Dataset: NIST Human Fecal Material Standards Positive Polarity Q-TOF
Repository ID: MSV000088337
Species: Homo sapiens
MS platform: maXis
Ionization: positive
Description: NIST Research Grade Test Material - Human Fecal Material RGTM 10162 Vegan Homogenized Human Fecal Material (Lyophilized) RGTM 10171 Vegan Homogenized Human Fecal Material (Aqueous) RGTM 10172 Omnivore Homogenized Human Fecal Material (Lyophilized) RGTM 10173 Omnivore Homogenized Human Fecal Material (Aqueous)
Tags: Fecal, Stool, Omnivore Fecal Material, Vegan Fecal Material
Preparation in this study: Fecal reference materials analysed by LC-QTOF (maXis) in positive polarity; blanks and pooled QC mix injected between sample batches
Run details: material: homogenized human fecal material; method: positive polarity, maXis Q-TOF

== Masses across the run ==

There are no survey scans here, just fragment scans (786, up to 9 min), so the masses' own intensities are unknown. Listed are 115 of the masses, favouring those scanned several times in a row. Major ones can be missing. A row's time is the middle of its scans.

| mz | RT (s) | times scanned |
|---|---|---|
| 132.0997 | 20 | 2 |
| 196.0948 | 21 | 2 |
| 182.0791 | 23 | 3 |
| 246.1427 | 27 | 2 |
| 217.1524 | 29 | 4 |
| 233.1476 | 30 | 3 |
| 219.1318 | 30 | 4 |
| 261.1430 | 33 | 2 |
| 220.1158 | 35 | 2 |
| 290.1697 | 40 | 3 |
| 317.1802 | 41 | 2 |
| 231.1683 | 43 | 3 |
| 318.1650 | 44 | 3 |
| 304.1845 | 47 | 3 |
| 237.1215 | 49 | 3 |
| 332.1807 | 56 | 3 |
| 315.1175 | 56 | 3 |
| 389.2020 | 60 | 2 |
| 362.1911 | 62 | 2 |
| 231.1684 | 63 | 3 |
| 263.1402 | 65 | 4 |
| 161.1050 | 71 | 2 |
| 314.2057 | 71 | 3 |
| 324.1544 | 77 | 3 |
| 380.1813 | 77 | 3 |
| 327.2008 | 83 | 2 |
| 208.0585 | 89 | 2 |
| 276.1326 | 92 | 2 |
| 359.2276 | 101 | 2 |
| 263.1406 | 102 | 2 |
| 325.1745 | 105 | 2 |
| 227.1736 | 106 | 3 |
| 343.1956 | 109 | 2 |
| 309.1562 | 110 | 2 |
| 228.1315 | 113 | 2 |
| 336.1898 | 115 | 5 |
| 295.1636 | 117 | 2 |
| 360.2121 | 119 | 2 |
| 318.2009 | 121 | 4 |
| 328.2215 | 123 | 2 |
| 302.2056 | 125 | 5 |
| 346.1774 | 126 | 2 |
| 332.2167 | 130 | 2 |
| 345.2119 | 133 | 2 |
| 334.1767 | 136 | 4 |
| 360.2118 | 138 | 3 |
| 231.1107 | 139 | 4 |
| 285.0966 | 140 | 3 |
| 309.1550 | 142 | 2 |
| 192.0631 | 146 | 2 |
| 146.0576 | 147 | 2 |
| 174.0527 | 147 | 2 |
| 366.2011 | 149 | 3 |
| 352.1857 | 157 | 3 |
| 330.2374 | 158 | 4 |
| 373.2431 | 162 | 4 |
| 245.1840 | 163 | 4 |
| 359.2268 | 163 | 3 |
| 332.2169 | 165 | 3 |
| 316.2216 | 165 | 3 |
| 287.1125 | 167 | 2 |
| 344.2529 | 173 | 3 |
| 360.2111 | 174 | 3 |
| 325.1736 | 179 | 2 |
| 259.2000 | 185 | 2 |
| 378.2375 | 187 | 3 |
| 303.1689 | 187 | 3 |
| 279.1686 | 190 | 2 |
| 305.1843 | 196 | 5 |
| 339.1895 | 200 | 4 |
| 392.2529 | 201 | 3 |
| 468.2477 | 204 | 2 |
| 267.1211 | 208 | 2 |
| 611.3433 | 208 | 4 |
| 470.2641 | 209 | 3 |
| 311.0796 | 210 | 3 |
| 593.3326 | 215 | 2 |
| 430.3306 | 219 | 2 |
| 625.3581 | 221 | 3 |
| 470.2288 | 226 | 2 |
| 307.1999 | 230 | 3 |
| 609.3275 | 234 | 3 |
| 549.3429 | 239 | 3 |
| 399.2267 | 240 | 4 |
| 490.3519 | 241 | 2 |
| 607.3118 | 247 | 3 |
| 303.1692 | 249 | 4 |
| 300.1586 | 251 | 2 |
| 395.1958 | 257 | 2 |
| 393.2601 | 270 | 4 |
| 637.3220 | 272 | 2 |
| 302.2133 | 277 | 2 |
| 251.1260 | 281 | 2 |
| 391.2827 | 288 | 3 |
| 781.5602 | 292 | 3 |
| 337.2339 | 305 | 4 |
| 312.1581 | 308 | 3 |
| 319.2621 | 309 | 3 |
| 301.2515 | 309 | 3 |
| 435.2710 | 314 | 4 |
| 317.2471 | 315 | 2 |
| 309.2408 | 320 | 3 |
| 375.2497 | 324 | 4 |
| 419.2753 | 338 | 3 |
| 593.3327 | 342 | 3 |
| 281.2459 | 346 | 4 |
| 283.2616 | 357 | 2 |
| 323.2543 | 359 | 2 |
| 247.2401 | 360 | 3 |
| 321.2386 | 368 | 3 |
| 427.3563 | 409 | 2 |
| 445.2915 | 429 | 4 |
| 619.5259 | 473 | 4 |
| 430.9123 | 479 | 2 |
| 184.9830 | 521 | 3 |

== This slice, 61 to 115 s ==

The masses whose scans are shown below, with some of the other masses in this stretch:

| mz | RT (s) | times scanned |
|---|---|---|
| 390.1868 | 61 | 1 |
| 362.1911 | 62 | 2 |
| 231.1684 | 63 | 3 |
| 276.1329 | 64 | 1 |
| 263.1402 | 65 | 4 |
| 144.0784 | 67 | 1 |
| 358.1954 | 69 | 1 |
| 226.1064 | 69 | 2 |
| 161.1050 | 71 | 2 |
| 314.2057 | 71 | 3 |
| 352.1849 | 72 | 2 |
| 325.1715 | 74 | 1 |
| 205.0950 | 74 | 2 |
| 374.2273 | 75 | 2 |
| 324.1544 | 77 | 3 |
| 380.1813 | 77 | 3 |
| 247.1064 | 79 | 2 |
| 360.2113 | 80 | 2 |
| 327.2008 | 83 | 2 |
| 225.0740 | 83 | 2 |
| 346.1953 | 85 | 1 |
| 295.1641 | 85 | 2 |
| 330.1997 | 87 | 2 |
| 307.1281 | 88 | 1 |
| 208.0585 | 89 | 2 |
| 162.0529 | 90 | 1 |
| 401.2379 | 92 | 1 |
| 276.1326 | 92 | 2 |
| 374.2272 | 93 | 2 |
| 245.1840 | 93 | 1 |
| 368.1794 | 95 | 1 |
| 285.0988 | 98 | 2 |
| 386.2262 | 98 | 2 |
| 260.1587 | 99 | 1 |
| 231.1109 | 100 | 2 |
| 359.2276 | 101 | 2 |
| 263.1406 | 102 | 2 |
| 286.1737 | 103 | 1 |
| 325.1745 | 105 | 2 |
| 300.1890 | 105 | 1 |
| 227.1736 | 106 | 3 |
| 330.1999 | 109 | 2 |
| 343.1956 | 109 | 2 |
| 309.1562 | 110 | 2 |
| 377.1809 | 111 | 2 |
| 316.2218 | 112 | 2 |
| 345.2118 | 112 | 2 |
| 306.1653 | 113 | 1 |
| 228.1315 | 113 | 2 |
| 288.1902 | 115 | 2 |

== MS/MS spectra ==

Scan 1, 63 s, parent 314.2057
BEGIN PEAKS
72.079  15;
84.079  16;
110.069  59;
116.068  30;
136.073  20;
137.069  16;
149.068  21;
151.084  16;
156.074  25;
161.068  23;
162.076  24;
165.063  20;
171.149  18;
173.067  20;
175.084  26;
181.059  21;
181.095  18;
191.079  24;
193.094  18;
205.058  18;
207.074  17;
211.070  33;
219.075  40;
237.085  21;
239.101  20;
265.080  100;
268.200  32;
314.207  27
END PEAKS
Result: The ion is C15H28N3O4+. A better scan would help confirm this.

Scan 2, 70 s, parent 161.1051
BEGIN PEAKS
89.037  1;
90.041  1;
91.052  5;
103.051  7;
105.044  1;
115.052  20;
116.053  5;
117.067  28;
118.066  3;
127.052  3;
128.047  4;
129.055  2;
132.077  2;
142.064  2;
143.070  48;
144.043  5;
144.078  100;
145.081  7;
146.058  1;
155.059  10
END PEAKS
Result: Precursor loses NH3 to 144.078. Small ions: 144.078 C10H10N+.

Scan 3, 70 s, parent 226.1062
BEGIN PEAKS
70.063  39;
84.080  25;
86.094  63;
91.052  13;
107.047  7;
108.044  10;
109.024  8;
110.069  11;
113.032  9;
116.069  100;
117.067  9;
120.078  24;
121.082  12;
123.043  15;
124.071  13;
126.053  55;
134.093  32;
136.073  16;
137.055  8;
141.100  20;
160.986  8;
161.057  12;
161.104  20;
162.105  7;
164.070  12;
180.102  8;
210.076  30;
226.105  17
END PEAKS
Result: The ion is C11H16NO4+. A better scan would help confirm this.

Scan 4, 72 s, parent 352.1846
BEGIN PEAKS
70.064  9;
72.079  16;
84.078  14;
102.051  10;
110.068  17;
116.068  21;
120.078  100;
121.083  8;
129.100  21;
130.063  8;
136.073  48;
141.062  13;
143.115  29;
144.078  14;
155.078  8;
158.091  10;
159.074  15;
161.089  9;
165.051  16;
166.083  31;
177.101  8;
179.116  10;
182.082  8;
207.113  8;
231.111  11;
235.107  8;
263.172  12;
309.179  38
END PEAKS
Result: Likely formula C17H25N3O5 ([M+H]+, ion C17H26N3O5+). (p = 0.92).
Assigned peaks:
  309.179: C16H25N2O4+ (loss of HNCO)
  263.172: C15H23N2O2+ (loss of C2H3NO3)
  231.111: C13H15N2O2+ (loss of C4H11NO3)
  207.113: C16H15+
  179.116: C10H15N2O+ (loss of C7H11NO4)
  177.101: C10H13N2O+ (loss of C7H13NO4)
  165.051: C7H7N3O2+•
  161.089: C6H13N2O3+ (loss of C11H13NO2)
  159.074: C6H11N2O3+ (loss of C11H15NO2)
  158.091: C6H12N3O2+ (loss of C11H14O3)
  144.078: C10H10N+
  143.115: C7H15N2O+
  136.073: C8H10NO+
  130.063: C9H8N+
  129.100: C6H13N2O+
  116.068: C5H10NO2+
  72.079: C4H10N+
  70.064: C4H8N+

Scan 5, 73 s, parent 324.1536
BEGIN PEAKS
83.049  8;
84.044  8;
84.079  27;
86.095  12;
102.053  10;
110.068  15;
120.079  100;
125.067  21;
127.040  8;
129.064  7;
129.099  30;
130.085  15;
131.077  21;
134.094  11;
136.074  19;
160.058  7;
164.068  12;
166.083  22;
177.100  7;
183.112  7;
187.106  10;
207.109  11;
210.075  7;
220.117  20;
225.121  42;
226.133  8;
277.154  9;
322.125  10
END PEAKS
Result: [M+H]+ of C15H21N3O5; a weak lead is Ser-Ala-Phe, CC(NC(=O)C(N)CO)C(=O)NC(Cc1ccccc1)C(=O)O or something close to it. A better scan would help confirm this. (p = 0.52).
Assigned peaks:
  225.121: C11H17N2O3+ (loss of C4H5NO2)
  220.117: C12H16N2O2+•
  207.109: C11H15N2O2+ (loss of C4H7NO3)
  187.106: C8H15N2O3+ (loss of C7H7NO2)
  177.100: C10H13N2O+ (loss of C5H9NO4)
  164.068: C9H10NO2+ (loss of C6H12N2O3)
  160.058: C6H10NO4+ (loss of C9H12N2O)
  136.074: C8H10NO+ (loss of C7H12N2O4)
  134.094: C9H12N+ (loss of C6H10N2O5)
  130.085: C6H12NO2+ (loss of C9H10N2O3)
  129.064: C5H9N2O2+ (loss of C10H13NO3)
  86.095: C5H12N+
  84.079: C5H10N+
  84.044: C4H6NO+
  83.049: C5H7O+
Chance of each structure for C15H21N3O5 [M+H]+:
  Ser-Ala-Phe, CC(NC(=O)C(N)CO)C(=O)NC(Cc1ccccc1)C(=O)O, p=0.11
  Ala-Ser-Phe, CC(N)C(=O)NC(CO)C(=O)NC(Cc1ccccc1)C(=O)O, p=0.05
  other, p=0.84

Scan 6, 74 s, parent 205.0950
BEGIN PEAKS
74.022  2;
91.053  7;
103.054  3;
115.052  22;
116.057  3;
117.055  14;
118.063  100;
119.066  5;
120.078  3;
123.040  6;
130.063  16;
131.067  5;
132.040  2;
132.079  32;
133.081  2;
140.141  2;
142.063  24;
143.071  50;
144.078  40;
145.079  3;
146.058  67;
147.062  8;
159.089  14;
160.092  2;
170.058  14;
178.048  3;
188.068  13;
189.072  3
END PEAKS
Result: Likely Tryptophan, NC(Cc1c[nH]c2ccccc12)C(=O)O (C11H12N2O2, [M+H]+). (p = 0.72). Likely class: Indoles and derivatives.
Assigned peaks:
  188.068: C11H10NO2+ (loss of NH3)
  170.058: C11H8NO+ (loss of H2O + NH3)
  159.089: C10H11N2+ tryptophan immonium
  146.058: C9H8NO+ (loss of C2H5NO)
  144.078: C10H10N+ (loss of CH3NO2)
  143.071: C10H9N+•
  142.063: C10H8N+ (loss of CH5NO2)
  132.079: C9H10N+ (piece *Cc1c[nH]c2ccccc12)
  130.063: C9H8N+ indolylmethyl (quinolinium)
  118.063: C8H8N+ (piece *c1c[nH]c2ccccc12)
  117.055: C8H7N+•
  115.052: C9H7+ (loss of C2H6N2O2)
  91.053: C7H7+ (loss of C4H6N2O2)
Chance of each structure for C11H12N2O2 [M+H]+:
  Tryptophan, NC(Cc1c[nH]c2ccccc12)C(=O)O, p=0.72
  other, p=0.28

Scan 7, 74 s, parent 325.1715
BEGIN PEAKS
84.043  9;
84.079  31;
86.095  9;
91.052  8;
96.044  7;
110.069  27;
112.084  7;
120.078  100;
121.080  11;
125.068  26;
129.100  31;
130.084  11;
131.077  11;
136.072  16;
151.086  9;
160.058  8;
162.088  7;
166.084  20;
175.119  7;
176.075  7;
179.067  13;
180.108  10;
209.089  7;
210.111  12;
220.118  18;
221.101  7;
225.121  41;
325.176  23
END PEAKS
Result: Small ions: 86.095 C5H12N+, 84.079 C5H10N+, 84.043 C4H6NO+. Often a marker: 84.079 (lysine or pipecolate immonium); isomers are possible.

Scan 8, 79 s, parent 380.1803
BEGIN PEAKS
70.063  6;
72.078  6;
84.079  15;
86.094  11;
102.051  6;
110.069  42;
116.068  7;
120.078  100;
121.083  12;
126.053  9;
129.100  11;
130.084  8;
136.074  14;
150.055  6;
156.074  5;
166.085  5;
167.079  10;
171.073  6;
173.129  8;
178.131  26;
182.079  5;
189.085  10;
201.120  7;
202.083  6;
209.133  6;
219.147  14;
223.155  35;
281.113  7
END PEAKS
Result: Likely formula C18H25N3O6 ([M+H]+, ion C18H26N3O6+). (p = 0.79).
Assigned peaks:
  223.155: C13H21NO2+•
  219.147: C13H19N2O+ (loss of C5H7NO5)
  202.083: C12H12NO2+ (loss of C6H14N2O4)
  201.120: C9H17N2O3+ (loss of C9H9NO3)
  189.085: C7H13N2O4+ (loss of C11H13NO2)
  182.079: C9H12NO3+ (loss of C9H14N2O3)
  178.131: C10H16N3+
  171.073: C7H11N2O3+
  167.079: C8H11N2O2+
  166.085: C9H12NO2+
  156.074: C6H10N3O2+
  136.074: C8H10NO+
  130.084: C6H12NO2+
  129.100: C6H13N2O+
  126.053: C6H8NO2+
  84.079: C5H10N+
  70.063: C4H8N+
Chance of each structure for C18H25N3O6 [M+H]+:
  Val-Phe-Asp, CC(C)C(N)C(=O)NC(Cc1ccccc1)C(=O)NC(CC(=O)O)C(=O)O, p=0.14
  other, p=0.86

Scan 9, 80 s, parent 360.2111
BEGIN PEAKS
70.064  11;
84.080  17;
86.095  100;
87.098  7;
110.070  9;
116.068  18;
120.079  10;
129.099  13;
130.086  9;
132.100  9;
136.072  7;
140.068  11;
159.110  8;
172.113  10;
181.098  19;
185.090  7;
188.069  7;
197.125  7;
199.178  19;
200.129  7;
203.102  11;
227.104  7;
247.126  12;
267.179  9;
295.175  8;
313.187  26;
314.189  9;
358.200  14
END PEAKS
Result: Best ion formula, uncertain: C16H30N3O6+. A better scan would help confirm this. (p = 0.71).
Assigned peaks:
  247.126: C10H19N2O5+ (loss of C6H11NO)
  227.104: C15H15O2+
  199.178: C11H23N2O+ (loss of C5H7NO5)
  197.125: C10H17N2O2+ (loss of C6H13NO4)
  188.069: C11H10NO2+
  185.090: C8H13N2O3+ (loss of C8H17NO3)
  140.068: C7H10NO2+
  132.100: C6H14NO2+
  130.086: C6H12NO2+
  110.070: C5H8N3+
  86.095: C5H12N+
  84.080: C5H10N+
  70.064: C4H8N+
Chance of each structure for C16H29N3O6 [M+H]+:
  Leu-Asp-Leu, CC(C)CC(N)C(=O)NC(CC(=O)O)C(=O)NC(CC(C)C)C(=O)O, p=0.09
  Ile-Leu-Asp, CCC(C)C(N)C(=O)NC(CC(C)C)C(=O)NC(CC(=O)O)C(=O)O, p=0.06
  Ile-Asp-Leu, CCC(C)C(N)C(=O)NC(CC(=O)O)C(=O)NC(CC(C)C)C(=O)O, p=0.06
  Leu-Leu-Asp, CC(C)CC(N)C(=O)NC(CC(C)C)C(=O)NC(CC(=O)O)C(=O)O, p=0.05
  Ile-Asp-Ile, CCC(C)C(N)C(=O)NC(CC(=O)O)C(=O)NC(C(=O)O)C(C)CC, p=0.05
  other, p=0.69

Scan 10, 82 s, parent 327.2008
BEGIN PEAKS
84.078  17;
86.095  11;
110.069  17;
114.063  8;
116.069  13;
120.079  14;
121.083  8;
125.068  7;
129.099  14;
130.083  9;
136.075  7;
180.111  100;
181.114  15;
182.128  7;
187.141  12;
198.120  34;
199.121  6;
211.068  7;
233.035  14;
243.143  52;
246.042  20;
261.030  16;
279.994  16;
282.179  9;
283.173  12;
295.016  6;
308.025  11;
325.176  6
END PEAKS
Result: Small ions: 136.075 C8H10NO+, 116.069 C5H10NO2+, 86.095 C5H12N+.

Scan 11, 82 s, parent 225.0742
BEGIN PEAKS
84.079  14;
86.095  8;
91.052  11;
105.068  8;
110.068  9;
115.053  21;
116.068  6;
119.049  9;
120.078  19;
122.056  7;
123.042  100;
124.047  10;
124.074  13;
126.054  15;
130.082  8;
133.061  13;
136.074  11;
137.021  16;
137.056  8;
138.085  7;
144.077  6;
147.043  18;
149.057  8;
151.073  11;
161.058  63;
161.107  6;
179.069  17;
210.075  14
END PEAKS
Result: Precursor loses CH2O2 + H2O to 161.058, C2H2O3 to 151.073. Small ions: 116.068 C5H10NO2+, 115.053 C9H7+, 105.068 C8H9+.

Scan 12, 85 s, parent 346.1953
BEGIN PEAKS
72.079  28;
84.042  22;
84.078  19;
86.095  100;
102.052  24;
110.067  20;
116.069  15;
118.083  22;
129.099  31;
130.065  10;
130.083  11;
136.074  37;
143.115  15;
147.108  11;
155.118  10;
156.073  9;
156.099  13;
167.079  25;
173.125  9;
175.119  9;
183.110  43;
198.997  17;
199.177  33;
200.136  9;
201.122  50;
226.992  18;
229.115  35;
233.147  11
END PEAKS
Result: [M+H]+ of C15H27N3O6; a weak lead is Glu-Val-Val, CC(C)C(NC(=O)C(NC(=O)C(N)CCC(=O)O)C(C)C)C(=O)O or something close to it. (p = 0.50).
Assigned peaks:
  233.147: C10H21N2O4+ (loss of C5H7NO2)
  229.115: C10H17N2O4+ (loss of C5H11NO2)
  201.122: C9H17N2O3+ (loss of C6H11NO3)
  200.136: C9H18N3O2+ (loss of C6H10O4)
  199.177: C11H23N2O+ (loss of C4H5NO5)
  183.110: C9H15N2O2+ (loss of C6H13NO4)
  167.079: C8H11N2O2+ (loss of C7H17NO4)
  156.099: C8H14NO2+ (loss of C7H14N2O4)
  143.115: C7H15N2O+
  136.074: C8H10NO+
  130.065: C9H8N+
  116.069: C5H10NO2+
  86.095: C5H12N+
  72.079: C4H10N+
Chance of each structure for C15H27N3O6 [M+H]+:
  Glu-Val-Val, CC(C)C(NC(=O)C(NC(=O)C(N)CCC(=O)O)C(C)C)C(=O)O, p=0.37
  other, p=0.63

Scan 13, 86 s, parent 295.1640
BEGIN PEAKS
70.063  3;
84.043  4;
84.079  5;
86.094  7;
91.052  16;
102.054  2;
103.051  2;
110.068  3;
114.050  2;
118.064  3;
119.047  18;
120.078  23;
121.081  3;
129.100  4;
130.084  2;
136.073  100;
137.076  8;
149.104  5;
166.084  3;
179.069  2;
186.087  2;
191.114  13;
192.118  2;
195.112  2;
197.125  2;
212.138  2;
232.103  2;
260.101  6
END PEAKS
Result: Likely formula C15H22N2O4 ([M+H]+, ion C15H23N2O4+). (p = 0.94). Likely class: Carboxylic acids and derivatives.
Assigned peaks:
  191.114: C11H15N2O+ (loss of C4H8O3)
  136.073: C8H10NO+ (loss of C7H13NO3)
  129.100: C6H13N2O+ (loss of C9H10O3)
  119.047: C8H7O+ (loss of C7H16N2O3)
  84.079: C5H10N+
  84.043: C4H6NO+
Chance of each structure for C15H22N2O4 [M+H]+:
  H-Tyr-Ile-OH, CCC(C)C(NC(=O)C(N)Cc1ccc(O)cc1)C(=O)O, p=0.14
  H-Tyr-Leu-OH, CC(C)CC(NC(=O)C(N)Cc1ccc(O)cc1)C(=O)O, p=0.13
  other, p=0.73

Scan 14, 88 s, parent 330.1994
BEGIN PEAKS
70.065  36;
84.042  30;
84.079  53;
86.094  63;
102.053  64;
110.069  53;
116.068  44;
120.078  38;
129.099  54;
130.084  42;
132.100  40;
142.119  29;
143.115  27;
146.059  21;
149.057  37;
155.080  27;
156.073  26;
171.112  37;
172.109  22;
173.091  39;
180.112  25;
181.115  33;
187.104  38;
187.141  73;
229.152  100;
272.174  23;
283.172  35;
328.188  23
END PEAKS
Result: Likely formula C15H27N3O5 ([M+H]+, ion C15H28N3O5+). (p = 0.80). Likely class: Carboxylic acids and derivatives.
Assigned peaks:
  229.152: C11H21N2O3+ (loss of C4H7NO2)
  187.141: C9H19N2O2+ (loss of C6H9NO3)
  180.112: C11H16O2+•
  173.091: C7H13N2O3+ (loss of C8H15NO2)
  172.109: C12H14N+
  171.112: C8H15N2O2+ (loss of C7H13NO3)
  155.080: C7H11N2O2+ (loss of C8H17NO3)
  149.057: C7H7N3O+•
  146.059: C9H8NO+
  143.115: C7H15N2O+ (loss of C8H13NO4)
  132.100: C6H14NO2+ (loss of C9H14N2O3)
  130.084: C6H12NO2+
  116.068: C5H10NO2+
  102.053: C4H8NO2+
  84.079: C5H10N+
  70.065: C4H8N+

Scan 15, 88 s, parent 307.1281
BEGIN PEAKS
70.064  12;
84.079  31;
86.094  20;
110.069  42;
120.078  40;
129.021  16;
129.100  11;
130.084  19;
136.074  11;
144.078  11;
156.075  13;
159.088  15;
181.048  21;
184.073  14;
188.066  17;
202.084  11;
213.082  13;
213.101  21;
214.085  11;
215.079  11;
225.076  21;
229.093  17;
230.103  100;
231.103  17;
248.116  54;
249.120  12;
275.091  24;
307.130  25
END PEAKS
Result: Small ions: 84.079 C5H10N+, 70.064 C4H8N+. Often a marker: 84.079 (lysine or pipecolate immonium); isomers are possible.

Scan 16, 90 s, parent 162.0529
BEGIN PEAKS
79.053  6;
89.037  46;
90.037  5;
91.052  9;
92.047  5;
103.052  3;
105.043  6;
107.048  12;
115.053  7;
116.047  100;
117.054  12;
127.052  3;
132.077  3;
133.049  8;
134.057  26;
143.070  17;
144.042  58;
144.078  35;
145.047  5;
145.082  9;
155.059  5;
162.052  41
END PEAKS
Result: Precursor loses H2O to 144.042, CO to 134.057, CH2O2 to 116.047. Small ions: 115.053 C9H7+, 107.048 C7H7O+, 105.043 C6H5N2+, 79.053 C6H7+.

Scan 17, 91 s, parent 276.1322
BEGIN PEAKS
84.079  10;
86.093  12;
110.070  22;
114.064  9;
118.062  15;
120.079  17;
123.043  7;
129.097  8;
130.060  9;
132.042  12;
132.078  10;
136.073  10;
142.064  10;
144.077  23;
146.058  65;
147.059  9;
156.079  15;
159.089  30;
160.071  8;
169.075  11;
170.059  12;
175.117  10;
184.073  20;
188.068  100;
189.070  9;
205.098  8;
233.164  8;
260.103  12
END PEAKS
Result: [M+H]+ of C14H17N3O3; a weak lead is Alanyl-tryptophan, CC(N)C(=O)NC(Cc1c[nH]c2ccccc12)C(=O)O or something close to it. (p = 0.52). Likely class: Carboxylic acids and derivatives.
Assigned peaks:
  188.068: C11H10NO2+ (loss of C3H8N2O)
  160.071: C5H10N3O3+ (loss of C9H8)
  159.089: C10H11N2+ (loss of C4H7NO3)
  156.079: C11H10N+ (loss of C3H8N2O3)
  146.058: C9H8NO+ (loss of C5H10N2O2)
  142.064: C10H8N+ (loss of C4H10N2O3)
  132.042: C8H6NO+ (loss of C6H12N2O2)
  130.060: C4H8N3O2+ (loss of C10H10O)
  123.043: C7H7O2+ (loss of C7H11N3O)
  114.064: C4H8N3O+ (loss of C10H10O2)
  110.070: C5H8N3+ (loss of C9H10O3)
  84.079: C5H10N+ (loss of C9H8N2O3)
Chance of each structure for C14H17N3O3 [M+H]+:
  Alanyl-tryptophan, CC(N)C(=O)NC(Cc1c[nH]c2ccccc12)C(=O)O, p=0.41
  other, p=0.59

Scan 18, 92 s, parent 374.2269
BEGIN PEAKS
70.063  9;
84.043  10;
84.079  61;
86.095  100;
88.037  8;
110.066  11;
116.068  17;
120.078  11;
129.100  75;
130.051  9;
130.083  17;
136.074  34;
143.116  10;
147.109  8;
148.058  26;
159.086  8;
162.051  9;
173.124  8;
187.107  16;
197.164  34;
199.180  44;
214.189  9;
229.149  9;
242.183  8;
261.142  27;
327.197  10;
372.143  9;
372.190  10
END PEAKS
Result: Best ion formula, uncertain: C17H32N3O6+. (p = 0.58).
Assigned peaks:
  261.142: C11H21N2O5+ (loss of C6H11NO)
  242.183: C12H24N3O2+ (loss of C5H8O4)
  214.189: C11H24N3O+ (loss of C6H8O5)
  197.164: C11H21N2O+ (loss of C6H11NO5)
  187.107: C11H13N3+•
  148.058: C5H10NO4+
  143.116: C7H15N2O+
  136.074: C8H10NO+
  129.100: C6H13N2O+
  116.068: C5H10NO2+
  88.037: C3H6NO2+
  86.095: C5H12N+
  84.079: C5H10N+
  84.043: C4H6NO+
  70.063: C4H8N+

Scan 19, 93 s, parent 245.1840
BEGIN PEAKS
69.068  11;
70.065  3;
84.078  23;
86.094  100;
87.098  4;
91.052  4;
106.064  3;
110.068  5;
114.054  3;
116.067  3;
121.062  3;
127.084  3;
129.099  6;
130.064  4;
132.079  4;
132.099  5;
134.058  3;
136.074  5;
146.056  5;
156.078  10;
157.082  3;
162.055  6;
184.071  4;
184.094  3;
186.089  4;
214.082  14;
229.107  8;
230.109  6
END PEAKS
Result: Likely formula C12H24N2O3 ([M+H]+, ion C12H25N2O3+). (p = 0.93). Likely class: Carboxylic acids and derivatives. A better scan would help confirm this.
Assigned peaks:
  130.064: C9H8N+
  91.052: C7H7+
  86.094: C5H12N+ (loss of C7H13NO3)
  69.068: C5H9+ (loss of C7H16N2O3)
Chance of each structure for C12H24N2O3 [M+H]+:
  Leucylleucine, CC(C)CC(N)C(=O)NC(CC(C)C)C(=O)O, p=0.18
  H-Leu-Ile-OH, CCC(C)C(NC(=O)C(N)CC(C)C)C(=O)O, p=0.07
  H-Ile-Leu-OH, CCC(C)C(N)C(=O)NC(CC(C)C)C(=O)O, p=0.05
  Isoleucylisoleucine, CCC(C)C(N)C(=O)NC(C(=O)O)C(C)CC, p=0.05
  other, p=0.65

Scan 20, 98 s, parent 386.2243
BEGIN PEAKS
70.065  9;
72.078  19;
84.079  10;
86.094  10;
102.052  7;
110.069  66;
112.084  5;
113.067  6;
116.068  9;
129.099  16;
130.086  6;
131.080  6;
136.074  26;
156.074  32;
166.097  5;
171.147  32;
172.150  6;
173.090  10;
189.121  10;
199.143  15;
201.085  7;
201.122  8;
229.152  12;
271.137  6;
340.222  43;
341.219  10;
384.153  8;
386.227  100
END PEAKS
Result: Best ion formula, uncertain: C18H32N3O6+. A better scan would help confirm this.

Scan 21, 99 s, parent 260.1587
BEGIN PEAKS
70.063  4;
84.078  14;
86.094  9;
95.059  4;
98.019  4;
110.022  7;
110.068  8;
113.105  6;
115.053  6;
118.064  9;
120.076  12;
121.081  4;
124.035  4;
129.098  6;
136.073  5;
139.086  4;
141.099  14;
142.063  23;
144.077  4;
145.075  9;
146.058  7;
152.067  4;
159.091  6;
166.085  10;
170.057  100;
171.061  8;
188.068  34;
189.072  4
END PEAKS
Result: Small ions: 110.022 C5H4NO2+, 86.094 C5H12N+.

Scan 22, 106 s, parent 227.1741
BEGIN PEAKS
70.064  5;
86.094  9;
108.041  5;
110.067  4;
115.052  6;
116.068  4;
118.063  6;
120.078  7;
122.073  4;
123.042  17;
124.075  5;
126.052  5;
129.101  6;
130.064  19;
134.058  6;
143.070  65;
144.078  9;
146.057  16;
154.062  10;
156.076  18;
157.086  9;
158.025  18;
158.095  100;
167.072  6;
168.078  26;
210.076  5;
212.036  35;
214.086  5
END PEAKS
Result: Best ion formula, uncertain: C12H23N2O2+. This ion alone may not settle the call. Some main peaks are unassigned, so the spectrum may be mixed.

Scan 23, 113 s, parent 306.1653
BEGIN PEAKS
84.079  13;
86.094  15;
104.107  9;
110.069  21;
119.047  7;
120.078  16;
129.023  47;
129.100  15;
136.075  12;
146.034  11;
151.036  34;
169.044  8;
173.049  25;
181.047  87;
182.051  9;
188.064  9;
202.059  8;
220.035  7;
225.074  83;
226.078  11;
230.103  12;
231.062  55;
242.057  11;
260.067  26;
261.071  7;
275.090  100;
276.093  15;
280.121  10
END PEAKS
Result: Small ions: 136.075 C8H10NO+, 104.107 C5H14NO+, 86.094 C5H12N+, 84.079 C5H10N+.

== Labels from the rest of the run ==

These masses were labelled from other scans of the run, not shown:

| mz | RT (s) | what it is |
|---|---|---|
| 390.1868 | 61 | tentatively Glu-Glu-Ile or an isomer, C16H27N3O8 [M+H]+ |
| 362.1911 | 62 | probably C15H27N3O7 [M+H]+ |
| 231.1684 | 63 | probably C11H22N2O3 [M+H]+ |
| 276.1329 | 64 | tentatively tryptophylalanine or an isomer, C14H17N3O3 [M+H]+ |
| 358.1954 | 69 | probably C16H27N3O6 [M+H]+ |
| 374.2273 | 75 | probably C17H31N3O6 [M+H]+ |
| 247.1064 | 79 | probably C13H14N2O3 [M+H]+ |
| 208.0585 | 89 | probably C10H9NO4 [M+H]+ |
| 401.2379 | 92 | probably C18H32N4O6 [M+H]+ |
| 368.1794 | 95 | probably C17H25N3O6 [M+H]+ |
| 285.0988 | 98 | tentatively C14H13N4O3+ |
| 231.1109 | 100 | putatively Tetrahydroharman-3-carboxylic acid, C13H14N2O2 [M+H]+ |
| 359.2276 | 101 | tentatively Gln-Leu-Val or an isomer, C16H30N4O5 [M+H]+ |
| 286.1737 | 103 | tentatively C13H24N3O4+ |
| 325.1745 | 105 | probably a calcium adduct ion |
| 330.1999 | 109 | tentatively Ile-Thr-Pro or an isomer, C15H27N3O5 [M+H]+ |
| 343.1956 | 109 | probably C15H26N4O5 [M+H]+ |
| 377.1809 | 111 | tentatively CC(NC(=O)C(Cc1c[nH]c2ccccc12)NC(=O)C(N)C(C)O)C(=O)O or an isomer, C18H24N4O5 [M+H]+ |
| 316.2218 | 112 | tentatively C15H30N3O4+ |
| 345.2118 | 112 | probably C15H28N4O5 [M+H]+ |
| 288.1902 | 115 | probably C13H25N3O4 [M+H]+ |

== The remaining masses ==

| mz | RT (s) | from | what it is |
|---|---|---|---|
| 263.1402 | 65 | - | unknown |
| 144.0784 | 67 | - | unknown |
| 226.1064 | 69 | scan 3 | probably C11H16NO4+ |
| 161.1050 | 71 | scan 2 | unknown |
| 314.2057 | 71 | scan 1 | probably C15H28N3O4+ |
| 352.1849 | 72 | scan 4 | probably C17H25N3O5 [M+H]+ |
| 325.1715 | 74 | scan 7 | unknown |
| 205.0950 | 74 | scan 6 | likely Tryptophan, C11H12N2O2 [M+H]+ |
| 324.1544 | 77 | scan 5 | tentatively Ser-Ala-Phe or an isomer, C15H21N3O5 [M+H]+ |
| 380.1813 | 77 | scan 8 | probably C18H25N3O6 [M+H]+ |
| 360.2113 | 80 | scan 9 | tentatively C16H30N3O6+ |
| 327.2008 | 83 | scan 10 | unknown |
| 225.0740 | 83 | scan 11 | unknown |
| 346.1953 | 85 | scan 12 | tentatively Glu-Val-Val or an isomer, C15H27N3O6 [M+H]+ |
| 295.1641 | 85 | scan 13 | probably C15H22N2O4 [M+H]+ |
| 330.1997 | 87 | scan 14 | probably C15H27N3O5 [M+H]+ |
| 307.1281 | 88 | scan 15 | unknown |
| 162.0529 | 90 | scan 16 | unknown |
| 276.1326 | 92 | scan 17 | tentatively Alanyl-tryptophan or an isomer, C14H17N3O3 [M+H]+ |
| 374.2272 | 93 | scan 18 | tentatively C17H32N3O6+ |
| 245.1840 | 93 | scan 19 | probably C12H24N2O3 [M+H]+ |
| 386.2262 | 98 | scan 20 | tentatively C18H32N3O6+ |
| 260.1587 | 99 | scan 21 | unknown |
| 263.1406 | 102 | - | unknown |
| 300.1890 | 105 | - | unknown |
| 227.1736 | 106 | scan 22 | tentatively C12H23N2O2+ (the spectrum may be mixed) |
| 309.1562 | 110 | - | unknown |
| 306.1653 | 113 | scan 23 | unknown |
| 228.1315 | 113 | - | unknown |